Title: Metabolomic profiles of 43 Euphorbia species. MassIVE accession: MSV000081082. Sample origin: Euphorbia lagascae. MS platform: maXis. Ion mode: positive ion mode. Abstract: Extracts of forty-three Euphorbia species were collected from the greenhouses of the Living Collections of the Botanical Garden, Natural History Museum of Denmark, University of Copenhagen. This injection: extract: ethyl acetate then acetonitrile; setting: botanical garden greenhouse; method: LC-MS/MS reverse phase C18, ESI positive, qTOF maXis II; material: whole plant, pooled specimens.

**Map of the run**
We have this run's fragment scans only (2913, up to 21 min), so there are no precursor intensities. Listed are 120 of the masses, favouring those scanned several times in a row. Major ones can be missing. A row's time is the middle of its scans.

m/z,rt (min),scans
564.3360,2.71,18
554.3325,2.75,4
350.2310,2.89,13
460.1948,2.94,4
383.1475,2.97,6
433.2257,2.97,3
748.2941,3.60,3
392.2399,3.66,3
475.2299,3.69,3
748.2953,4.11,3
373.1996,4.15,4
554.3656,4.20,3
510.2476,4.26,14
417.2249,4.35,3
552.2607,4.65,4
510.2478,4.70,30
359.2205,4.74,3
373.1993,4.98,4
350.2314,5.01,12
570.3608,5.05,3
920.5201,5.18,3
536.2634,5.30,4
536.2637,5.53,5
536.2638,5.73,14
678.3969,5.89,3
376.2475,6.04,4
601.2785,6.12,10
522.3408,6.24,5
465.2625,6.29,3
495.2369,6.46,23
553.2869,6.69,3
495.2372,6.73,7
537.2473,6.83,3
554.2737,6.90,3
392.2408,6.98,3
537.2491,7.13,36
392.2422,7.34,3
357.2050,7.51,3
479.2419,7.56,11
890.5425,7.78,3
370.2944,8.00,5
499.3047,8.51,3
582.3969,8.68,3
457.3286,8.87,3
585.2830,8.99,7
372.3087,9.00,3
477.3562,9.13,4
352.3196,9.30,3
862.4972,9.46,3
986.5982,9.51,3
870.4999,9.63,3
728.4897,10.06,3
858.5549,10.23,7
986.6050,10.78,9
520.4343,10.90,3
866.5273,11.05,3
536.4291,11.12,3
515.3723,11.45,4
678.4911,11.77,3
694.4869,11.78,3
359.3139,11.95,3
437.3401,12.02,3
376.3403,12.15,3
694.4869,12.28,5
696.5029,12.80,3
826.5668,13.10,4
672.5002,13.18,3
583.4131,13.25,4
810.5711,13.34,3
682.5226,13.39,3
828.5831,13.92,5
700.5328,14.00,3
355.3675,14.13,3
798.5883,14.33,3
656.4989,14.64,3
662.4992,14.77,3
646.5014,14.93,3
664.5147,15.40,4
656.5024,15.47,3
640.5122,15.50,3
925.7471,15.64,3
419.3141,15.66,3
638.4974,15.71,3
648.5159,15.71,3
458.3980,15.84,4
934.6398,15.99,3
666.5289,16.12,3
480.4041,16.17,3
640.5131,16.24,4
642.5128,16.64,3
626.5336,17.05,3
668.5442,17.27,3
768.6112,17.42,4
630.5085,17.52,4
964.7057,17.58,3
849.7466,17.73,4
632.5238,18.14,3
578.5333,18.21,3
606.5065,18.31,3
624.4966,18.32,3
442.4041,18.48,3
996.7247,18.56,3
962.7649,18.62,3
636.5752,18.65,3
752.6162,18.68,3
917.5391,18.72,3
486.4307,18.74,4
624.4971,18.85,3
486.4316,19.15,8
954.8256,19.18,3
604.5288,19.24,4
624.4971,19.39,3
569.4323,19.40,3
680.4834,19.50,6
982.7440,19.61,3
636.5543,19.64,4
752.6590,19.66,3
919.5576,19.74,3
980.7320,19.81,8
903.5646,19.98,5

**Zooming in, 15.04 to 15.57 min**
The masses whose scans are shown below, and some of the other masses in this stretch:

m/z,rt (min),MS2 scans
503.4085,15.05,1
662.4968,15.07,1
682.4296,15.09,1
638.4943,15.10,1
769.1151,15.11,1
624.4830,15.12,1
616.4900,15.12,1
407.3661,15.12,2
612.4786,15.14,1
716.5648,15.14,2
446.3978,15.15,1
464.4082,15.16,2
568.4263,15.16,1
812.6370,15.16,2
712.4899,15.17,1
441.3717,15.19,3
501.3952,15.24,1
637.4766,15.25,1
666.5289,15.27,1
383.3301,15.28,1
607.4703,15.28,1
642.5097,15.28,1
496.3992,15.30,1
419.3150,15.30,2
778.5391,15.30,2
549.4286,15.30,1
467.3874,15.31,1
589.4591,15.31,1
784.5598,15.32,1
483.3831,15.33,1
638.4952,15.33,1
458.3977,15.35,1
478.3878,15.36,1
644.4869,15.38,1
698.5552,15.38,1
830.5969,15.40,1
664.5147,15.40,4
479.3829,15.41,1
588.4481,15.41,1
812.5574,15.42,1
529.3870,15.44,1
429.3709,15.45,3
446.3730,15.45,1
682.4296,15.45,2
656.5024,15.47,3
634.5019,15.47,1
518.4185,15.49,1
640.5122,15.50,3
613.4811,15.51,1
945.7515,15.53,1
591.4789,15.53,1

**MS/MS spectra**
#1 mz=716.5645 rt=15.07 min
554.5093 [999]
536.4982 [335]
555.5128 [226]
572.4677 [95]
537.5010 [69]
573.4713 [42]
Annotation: Lipid HexCer 34:0;O4 (C40H79NO10, [M+H-H2O]+); chains and positions are not fixed. Confidence 0.96.
Peaks: m/z 554.5093 C34H68NO4+ | m/z 536.4982 C34H66NO3+

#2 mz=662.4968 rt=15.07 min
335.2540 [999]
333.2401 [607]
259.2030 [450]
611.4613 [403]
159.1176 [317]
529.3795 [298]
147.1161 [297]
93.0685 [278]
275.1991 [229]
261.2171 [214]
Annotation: Tentative composition C39H68NO7+.
Peaks: m/z 335.2540 C21H35O3+ | m/z 333.2401 C21H33O3+ | m/z 275.1991 C18H27O2+ | m/z 259.2030 C18H27O+ | m/z 93.0685 C7H9+

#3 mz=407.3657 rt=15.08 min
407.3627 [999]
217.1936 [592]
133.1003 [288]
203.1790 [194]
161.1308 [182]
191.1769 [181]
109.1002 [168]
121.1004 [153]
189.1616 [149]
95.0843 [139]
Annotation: The ion is C30H47+. This scan alone may not settle the call. Confidence 0.96.
Peaks: m/z 407.3627 precursor | m/z 217.1936 C16H25+ | m/z 191.1769 C14H23+ | m/z 189.1616 C14H21+ | m/z 109.1002 C8H13+ | m/z 95.0843 C7H11+

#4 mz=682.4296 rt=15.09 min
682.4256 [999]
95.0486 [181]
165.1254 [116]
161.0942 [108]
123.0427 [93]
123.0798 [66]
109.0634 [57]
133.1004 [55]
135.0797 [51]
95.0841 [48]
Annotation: By mass alone: 135.0797 C9H11O+, 123.0798 C8H11O+, 95.0841 C7H11+, 95.0486 C6H7O+.

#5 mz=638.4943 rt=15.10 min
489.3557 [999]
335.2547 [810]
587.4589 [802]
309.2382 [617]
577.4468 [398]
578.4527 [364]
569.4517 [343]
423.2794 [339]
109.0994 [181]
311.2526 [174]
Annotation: Unassigned.

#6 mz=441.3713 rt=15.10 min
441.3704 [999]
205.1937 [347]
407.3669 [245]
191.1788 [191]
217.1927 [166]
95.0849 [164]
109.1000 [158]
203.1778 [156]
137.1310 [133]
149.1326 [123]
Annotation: The ion is C30H49O2+. Confidence 1.00.
Peaks: m/z 441.3704 precursor | m/z 217.1927 C16H25+ | m/z 205.1937 C15H25+ | m/z 203.1778 C15H23+ | m/z 191.1788 C14H23+ | m/z 137.1310 C10H17+ | m/z 109.1000 C8H13+ | m/z 95.0849 C7H11+

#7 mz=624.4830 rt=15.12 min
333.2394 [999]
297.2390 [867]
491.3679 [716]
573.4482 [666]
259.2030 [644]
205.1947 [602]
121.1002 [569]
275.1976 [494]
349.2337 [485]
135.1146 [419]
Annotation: Tentative composition C36H66NO7+. Confidence 0.73.
Peaks: m/z 491.3679 C30H51O5+ | m/z 349.2337 C21H33O4+ | m/z 333.2394 C21H33O3+ | m/z 297.2390 C18H33O3+ | m/z 275.1976 C18H27O2+ | m/z 259.2030 C18H27O+

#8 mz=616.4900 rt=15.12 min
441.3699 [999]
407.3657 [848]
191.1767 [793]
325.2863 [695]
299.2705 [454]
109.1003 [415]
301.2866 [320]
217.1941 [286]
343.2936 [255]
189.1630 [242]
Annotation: C38H66NO5+; most likely C38H62O5 as [M+NH4]+. No structure assigned. Confidence 0.99.
Peaks: m/z 441.3699 C30H49O2+ | m/z 407.3657 C30H47+ | m/z 325.2863 C24H37+ | m/z 301.2866 C22H37+ | m/z 299.2705 C22H35+ | m/z 217.1941 C16H25+ | m/z 189.1630 C14H21+ | m/z 109.1003 C8H13+

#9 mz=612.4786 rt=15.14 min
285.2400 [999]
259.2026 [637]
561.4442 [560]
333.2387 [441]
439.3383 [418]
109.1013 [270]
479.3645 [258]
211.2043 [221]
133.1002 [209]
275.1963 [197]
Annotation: Not annotated.

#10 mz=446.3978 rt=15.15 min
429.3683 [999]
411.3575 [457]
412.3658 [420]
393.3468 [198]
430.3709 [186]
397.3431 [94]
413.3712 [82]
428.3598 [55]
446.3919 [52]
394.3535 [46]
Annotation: C29H52NO2+; most likely C29H48O2 as [M+NH4]+. No structure assigned. Confidence 0.88.
Peaks: m/z 446.3919 precursor | m/z 429.3683 C29H49O2+ | m/z 412.3658 C29H48O+• | m/z 411.3575 C29H47O+ | m/z 397.3431 C28H45O+ | m/z 393.3468 C29H45+

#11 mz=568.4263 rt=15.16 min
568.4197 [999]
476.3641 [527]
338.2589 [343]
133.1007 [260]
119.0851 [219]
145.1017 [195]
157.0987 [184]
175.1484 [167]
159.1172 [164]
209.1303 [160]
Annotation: By mass alone: 119.0851 C9H11+.

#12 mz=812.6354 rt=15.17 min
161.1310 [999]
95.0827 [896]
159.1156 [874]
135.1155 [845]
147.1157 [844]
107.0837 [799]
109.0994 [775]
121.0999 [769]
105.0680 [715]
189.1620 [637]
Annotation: Tentative composition C50H86NO7+. Confidence 0.75.
Peaks: m/z 189.1620 C14H21+ | m/z 159.1156 C12H15+ | m/z 109.0994 C8H13+ | m/z 107.0837 C8H11+

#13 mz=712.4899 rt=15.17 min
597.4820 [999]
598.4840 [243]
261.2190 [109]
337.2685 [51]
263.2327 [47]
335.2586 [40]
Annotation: The ion is C39H71NO8P+. Confidence 0.93.
Peaks: m/z 261.2190 C18H29O+

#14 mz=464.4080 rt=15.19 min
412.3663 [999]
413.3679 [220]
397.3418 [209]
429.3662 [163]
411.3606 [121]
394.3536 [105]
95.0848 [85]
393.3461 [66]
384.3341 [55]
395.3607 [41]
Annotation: C29H54NO3+; most likely C29H50O3 as [M+NH4]+. No structure assigned. Confidence 0.86.
Peaks: m/z 412.3663 C29H48O+• | m/z 411.3606 C29H47O+ | m/z 397.3418 C28H45O+ | m/z 95.0848 C7H11+

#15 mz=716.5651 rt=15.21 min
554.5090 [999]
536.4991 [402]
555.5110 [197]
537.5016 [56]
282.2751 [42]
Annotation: The ion is C40H78NO9+. Confidence 0.97.
Peaks: m/z 554.5090 C34H68NO4+ | m/z 536.4991 C34H66NO3+

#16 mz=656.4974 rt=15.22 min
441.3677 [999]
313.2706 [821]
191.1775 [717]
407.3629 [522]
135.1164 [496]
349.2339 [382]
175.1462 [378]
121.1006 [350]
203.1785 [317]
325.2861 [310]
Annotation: Tentative composition C39H66N3O5+. Confidence 0.56.
Peaks: m/z 407.3629 C30H47+ | m/z 349.2339 C21H33O4+ | m/z 325.2861 C24H37+ | m/z 313.2706 C19H37O3+ | m/z 203.1785 C15H23+ | m/z 191.1775 C14H23+ | m/z 175.1462 C13H19+

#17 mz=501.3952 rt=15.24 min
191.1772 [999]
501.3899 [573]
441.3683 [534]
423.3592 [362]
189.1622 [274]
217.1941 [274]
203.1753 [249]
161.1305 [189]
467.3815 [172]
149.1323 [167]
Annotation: The ion is C32H53O4+. Confidence 1.00.
Peaks: m/z 501.3899 precursor | m/z 441.3683 C30H49O2+ | m/z 423.3592 C30H47O+ | m/z 217.1941 C16H25+ | m/z 191.1772 C14H23+ | m/z 189.1622 C14H21+

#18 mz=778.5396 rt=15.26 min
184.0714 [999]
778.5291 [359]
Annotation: Level 3: PC 36:6 | C44H76NO8P | [M+H]+.
Peaks: m/z 778.5291 precursor | m/z 184.0714 C5H15NO4P+

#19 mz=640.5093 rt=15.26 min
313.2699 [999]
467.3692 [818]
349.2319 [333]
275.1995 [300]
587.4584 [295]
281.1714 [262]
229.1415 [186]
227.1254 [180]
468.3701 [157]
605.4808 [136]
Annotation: Tentative composition C37H70NO7+.
Peaks: m/z 467.3692 C28H51O5+ | m/z 313.2699 C19H37O3+ | m/z 281.1714 C16H25O4+ | m/z 275.1995 C18H27O2+ | m/z 229.1415 C12H21O4+ | m/z 227.1254 C12H19O4+

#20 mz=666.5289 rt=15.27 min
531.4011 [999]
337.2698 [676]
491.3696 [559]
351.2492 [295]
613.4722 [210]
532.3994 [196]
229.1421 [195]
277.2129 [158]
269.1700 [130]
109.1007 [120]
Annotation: Tentative composition C39H72NO7+. Confidence 0.65.
Peaks: m/z 491.3696 C30H51O5+ | m/z 351.2492 C21H35O4+ | m/z 337.2698 C21H37O3+ | m/z 277.2129 C18H29O2+ | m/z 229.1421 C12H21O4+ | m/z 109.1007 C8H13+

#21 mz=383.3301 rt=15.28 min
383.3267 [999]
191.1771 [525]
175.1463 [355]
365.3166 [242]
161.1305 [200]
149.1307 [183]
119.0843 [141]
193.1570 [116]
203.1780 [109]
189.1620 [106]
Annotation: The ion is C27H43O+. Confidence 0.99.
Peaks: m/z 383.3267 precursor | m/z 365.3166 C27H41+ | m/z 203.1780 C15H23+ | m/z 193.1570 C13H21O+ | m/z 191.1771 C14H23+ | m/z 189.1620 C14H21+ | m/z 175.1463 C13H19+ | m/z 119.0843 C9H11+

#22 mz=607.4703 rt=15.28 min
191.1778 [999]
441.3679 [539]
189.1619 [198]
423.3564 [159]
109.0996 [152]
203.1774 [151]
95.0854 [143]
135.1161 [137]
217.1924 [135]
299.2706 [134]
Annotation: The ion is C40H63O4+. Confidence 1.00. Class: Prenol lipids.
Peaks: m/z 441.3679 C30H49O2+ | m/z 299.2706 C22H35+ | m/z 217.1924 C16H25+ | m/z 203.1774 C15H23+ | m/z 191.1778 C14H23+ | m/z 189.1619 C14H21+ | m/z 109.0996 C8H13+ | m/z 95.0854 C7H11+

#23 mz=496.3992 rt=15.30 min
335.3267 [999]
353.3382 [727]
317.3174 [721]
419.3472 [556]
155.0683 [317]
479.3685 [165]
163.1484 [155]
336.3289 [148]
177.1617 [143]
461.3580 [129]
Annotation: C29H54NO5+; most likely C29H50O5 as [M+NH4]+. No structure assigned. Confidence 0.99.
Peaks: m/z 479.3685 C29H51O5+ | m/z 461.3580 C29H49O4+ | m/z 419.3472 C27H47O3+ | m/z 353.3382 C23H45O2+ | m/z 335.3267 C23H43O+ | m/z 317.3174 C23H41+ | m/z 177.1617 C13H21+ | m/z 155.0683 C8H11O3+

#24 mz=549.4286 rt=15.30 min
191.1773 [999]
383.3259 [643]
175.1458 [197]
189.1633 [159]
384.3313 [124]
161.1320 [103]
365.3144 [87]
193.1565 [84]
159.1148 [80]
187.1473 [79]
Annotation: By mass alone: 159.1148 C12H15+.

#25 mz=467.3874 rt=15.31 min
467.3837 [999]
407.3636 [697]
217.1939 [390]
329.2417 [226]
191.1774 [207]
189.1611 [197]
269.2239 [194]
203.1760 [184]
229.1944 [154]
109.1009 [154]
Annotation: The ion is C32H51O2+. Confidence 0.94.
Peaks: m/z 467.3837 precursor | m/z 407.3636 C30H47+ | m/z 269.2239 C20H29+ | m/z 229.1944 C17H25+ | m/z 217.1939 C16H25+ | m/z 191.1774 C14H23+ | m/z 109.1009 C8H13+

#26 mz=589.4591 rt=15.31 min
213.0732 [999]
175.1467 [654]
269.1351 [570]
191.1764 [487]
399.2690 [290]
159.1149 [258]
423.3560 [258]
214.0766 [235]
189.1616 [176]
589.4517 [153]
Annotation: The ion is C40H61O3+. This ion alone may not settle the call.

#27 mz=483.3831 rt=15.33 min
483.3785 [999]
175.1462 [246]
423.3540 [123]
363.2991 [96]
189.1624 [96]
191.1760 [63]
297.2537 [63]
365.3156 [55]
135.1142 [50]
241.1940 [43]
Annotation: The ion is C32H51O3+. Confidence 0.95. Class: Prenol lipids.
Peaks: m/z 483.3785 precursor | m/z 365.3156 C27H41+ | m/z 297.2537 C22H33+ | m/z 241.1940 C18H25+ | m/z 189.1624 C14H21+ | m/z 175.1462 C13H19+

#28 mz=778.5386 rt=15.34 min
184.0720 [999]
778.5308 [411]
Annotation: C44H77NO8P+; most likely C44H76NO8P as [M+H]+. No structure assigned. Confidence 0.72. Class: Glycerophospholipids.
Peaks: m/z 778.5308 precursor | m/z 184.0720 C5H15NO4P+

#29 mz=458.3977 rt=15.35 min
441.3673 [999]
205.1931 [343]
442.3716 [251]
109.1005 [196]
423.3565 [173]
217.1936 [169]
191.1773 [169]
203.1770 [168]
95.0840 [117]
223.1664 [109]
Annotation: The ion is C30H52NO2+. Confidence 0.99.
Peaks: m/z 441.3673 C30H49O2+ | m/z 423.3565 C30H47O+ | m/z 223.1664 C14H23O2+ | m/z 217.1936 C16H25+ | m/z 205.1931 C15H25+ | m/z 203.1770 C15H23+ | m/z 191.1773 C14H23+ | m/z 109.1005 C8H13+ | m/z 95.0840 C7H11+

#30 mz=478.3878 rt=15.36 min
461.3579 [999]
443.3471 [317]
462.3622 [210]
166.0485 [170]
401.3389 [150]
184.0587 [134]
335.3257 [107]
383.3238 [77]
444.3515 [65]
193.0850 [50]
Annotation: The ion is C29H52NO4+. Confidence 1.00.
Peaks: m/z 461.3579 C29H49O4+ | m/z 443.3471 C29H47O3+ | m/z 401.3389 C27H45O2+ | m/z 193.0850 C11H13O3+ | m/z 184.0587 C8H10NO4+ | m/z 166.0485 C8H8NO3+

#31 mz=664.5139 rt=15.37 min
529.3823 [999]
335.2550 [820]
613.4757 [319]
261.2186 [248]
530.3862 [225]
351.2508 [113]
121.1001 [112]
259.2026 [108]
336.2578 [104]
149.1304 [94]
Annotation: Tentative composition C39H70NO7+.

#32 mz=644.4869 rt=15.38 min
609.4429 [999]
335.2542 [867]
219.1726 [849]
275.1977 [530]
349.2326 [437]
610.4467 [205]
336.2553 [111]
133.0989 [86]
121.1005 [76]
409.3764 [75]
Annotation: No annotation.

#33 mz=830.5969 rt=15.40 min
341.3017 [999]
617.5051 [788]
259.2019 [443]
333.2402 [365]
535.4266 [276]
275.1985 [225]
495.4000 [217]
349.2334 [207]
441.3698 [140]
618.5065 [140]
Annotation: Not annotated.

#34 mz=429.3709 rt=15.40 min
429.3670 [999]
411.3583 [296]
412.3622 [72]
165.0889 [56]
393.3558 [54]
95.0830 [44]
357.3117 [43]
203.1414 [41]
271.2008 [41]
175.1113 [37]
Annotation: The ion is C29H49O2+. Confidence 0.97.
Peaks: m/z 429.3670 precursor | m/z 411.3583 C29H47O+ | m/z 357.3117 C25H41O+ | m/z 203.1414 C14H19O+ | m/z 175.1113 C12H15O+ | m/z 165.0889 C10H13O2+

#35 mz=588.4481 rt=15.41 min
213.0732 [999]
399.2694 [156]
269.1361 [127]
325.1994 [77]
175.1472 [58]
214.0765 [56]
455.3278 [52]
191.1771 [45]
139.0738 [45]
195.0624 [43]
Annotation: C32H62NO8+; most likely C32H58O8 as [M+NH4]+. No structure assigned. Confidence 0.84.
Peaks: m/z 399.2694 C22H39O6+ | m/z 269.1361 C14H21O5+ | m/z 213.0732 C10H13O5+ | m/z 191.1771 C14H23+ | m/z 175.1472 C13H19+ | m/z 139.0738 C8H11O2+
Candidates for C32H58O8 [M+NH4]+, with the chance of each: tris(2-ethylhexyl) 2-acetyloxypropane-1,2,3-tricarboxylate, CCCCC(CC)COC(=O)CC(CC(=O)OCC(CC)CCCC)(OC(C)=O)C(=O)OCC(CC)CCCC (0.27) | other (0.73)

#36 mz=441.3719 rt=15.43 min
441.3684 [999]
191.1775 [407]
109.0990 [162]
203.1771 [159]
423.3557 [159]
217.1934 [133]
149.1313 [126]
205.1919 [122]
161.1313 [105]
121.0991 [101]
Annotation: The ion is C30H49O2+. Confidence 1.00. Class: Prenol lipids.
Peaks: m/z 441.3684 precursor | m/z 217.1934 C16H25+ | m/z 203.1771 C15H23+ | m/z 191.1775 C14H23+

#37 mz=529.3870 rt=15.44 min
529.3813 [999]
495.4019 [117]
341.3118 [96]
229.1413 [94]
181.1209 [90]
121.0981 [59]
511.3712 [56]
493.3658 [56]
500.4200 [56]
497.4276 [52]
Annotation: Tentative composition C33H53O5+.

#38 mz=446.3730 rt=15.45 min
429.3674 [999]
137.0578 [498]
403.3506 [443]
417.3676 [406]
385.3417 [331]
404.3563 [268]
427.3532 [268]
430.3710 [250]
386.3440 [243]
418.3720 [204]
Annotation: Candidate ion formulas, none certain: C27H48N3O2+ 0.17.

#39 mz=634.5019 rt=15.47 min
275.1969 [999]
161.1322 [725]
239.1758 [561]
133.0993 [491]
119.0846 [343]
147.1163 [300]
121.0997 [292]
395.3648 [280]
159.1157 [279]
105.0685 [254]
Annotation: Tentative composition C38H68NO6+. Confidence 0.82.
Peaks: m/z 395.3648 C29H47+ | m/z 275.1969 C18H27O2+ | m/z 159.1157 C12H15+ | m/z 119.0846 C9H11+ | m/z 105.0685 C8H9+

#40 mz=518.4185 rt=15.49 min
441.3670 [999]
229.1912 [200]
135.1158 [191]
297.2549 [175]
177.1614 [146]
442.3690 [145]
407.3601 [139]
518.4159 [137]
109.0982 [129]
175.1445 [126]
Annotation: C32H56NO4+; most likely C32H52O4 as [M+NH4]+. No structure assigned. This scan alone may not settle the call. Confidence 0.93.
Peaks: m/z 518.4159 precursor | m/z 441.3670 C30H49O2+ | m/z 297.2549 C22H33+ | m/z 177.1614 C13H21+

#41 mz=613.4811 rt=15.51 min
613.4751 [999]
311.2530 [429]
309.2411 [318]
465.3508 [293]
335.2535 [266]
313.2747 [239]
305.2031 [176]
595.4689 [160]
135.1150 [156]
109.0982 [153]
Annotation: Tentative composition C39H65O5+.

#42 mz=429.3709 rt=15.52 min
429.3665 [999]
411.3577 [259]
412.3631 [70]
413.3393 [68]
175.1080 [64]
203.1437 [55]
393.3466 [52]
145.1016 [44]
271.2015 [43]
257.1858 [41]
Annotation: Mass differences fit H2O to 411.3577, 2 H2O to 393.3466. Candidate ion formulas, none certain: C29H49O2+ 0.92. Under C29H49O2+: fragments: 413.3393 C28H45O2+, 411.3577 C29H47O+, 393.3466 C29H45+.

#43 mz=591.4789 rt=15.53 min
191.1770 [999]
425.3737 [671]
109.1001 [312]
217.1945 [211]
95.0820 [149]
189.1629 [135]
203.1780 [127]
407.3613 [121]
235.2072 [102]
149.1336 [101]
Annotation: By mass alone: 109.1001 C8H13+.

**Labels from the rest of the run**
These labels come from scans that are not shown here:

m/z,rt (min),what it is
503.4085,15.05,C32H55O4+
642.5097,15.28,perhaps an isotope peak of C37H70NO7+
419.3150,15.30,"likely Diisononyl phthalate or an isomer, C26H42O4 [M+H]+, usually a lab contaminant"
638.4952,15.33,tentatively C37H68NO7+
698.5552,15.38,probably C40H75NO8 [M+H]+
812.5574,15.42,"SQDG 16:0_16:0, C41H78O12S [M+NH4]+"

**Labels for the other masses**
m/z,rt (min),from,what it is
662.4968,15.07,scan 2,tentatively C39H68NO7+
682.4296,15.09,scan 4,unlabelled
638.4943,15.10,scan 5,unlabelled
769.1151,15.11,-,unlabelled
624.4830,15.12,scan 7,tentatively C36H66NO7+
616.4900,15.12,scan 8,probably C38H62O5 [M+NH4]+
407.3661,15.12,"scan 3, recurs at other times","probably C30H47+ (perhaps background, or a peak's tail)"
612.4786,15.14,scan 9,unlabelled
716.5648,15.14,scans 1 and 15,"HexCer 34:0;O4, C40H79NO10 [M+H-H2O]+"
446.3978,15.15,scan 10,probably C29H48O2 [M+NH4]+
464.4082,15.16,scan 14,probably C29H50O3 [M+NH4]+
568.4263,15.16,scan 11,unlabelled
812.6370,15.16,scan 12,tentatively C50H86NO7+
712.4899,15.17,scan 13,C39H71NO8P+
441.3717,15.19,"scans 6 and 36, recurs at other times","C30H49O2+ (perhaps background, or a peak's tail)"
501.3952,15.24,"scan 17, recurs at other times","C32H53O4+ (perhaps background, or a peak's tail)"
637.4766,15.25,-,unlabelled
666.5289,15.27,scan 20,tentatively C39H72NO7+
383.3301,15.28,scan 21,C27H43O+
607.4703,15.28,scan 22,C40H63O4+
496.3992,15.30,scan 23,probably C29H50O5 [M+NH4]+
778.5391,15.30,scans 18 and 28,"PC 36:6, C44H76NO8P [M+H]+"
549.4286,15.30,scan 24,unlabelled
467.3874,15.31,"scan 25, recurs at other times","C32H51O2+ (perhaps background, or a peak's tail)"
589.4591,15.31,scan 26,probably C40H61O3+
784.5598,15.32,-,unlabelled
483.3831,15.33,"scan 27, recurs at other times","C32H51O3+ (perhaps background, or a peak's tail)"
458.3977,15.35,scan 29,C30H52NO2+
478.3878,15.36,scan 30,C29H52NO4+
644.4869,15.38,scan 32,unlabelled
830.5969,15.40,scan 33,unlabelled
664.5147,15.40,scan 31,tentatively C39H70NO7+
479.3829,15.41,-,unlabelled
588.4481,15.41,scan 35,probably C32H58O8 [M+NH4]+
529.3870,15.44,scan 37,tentatively C33H53O5+
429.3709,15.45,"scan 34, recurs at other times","C29H49O2+ (perhaps background, or a peak's tail)"
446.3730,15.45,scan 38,unlabelled
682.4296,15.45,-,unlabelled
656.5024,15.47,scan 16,tentatively C39H66N3O5+
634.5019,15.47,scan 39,tentatively C38H68NO6+
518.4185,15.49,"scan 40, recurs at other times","probably C32H52O4 [M+NH4]+ (perhaps background, or a peak's tail)"
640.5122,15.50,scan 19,tentatively C37H70NO7+
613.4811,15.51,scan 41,tentatively C39H65O5+
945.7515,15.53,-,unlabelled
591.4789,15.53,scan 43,unlabelled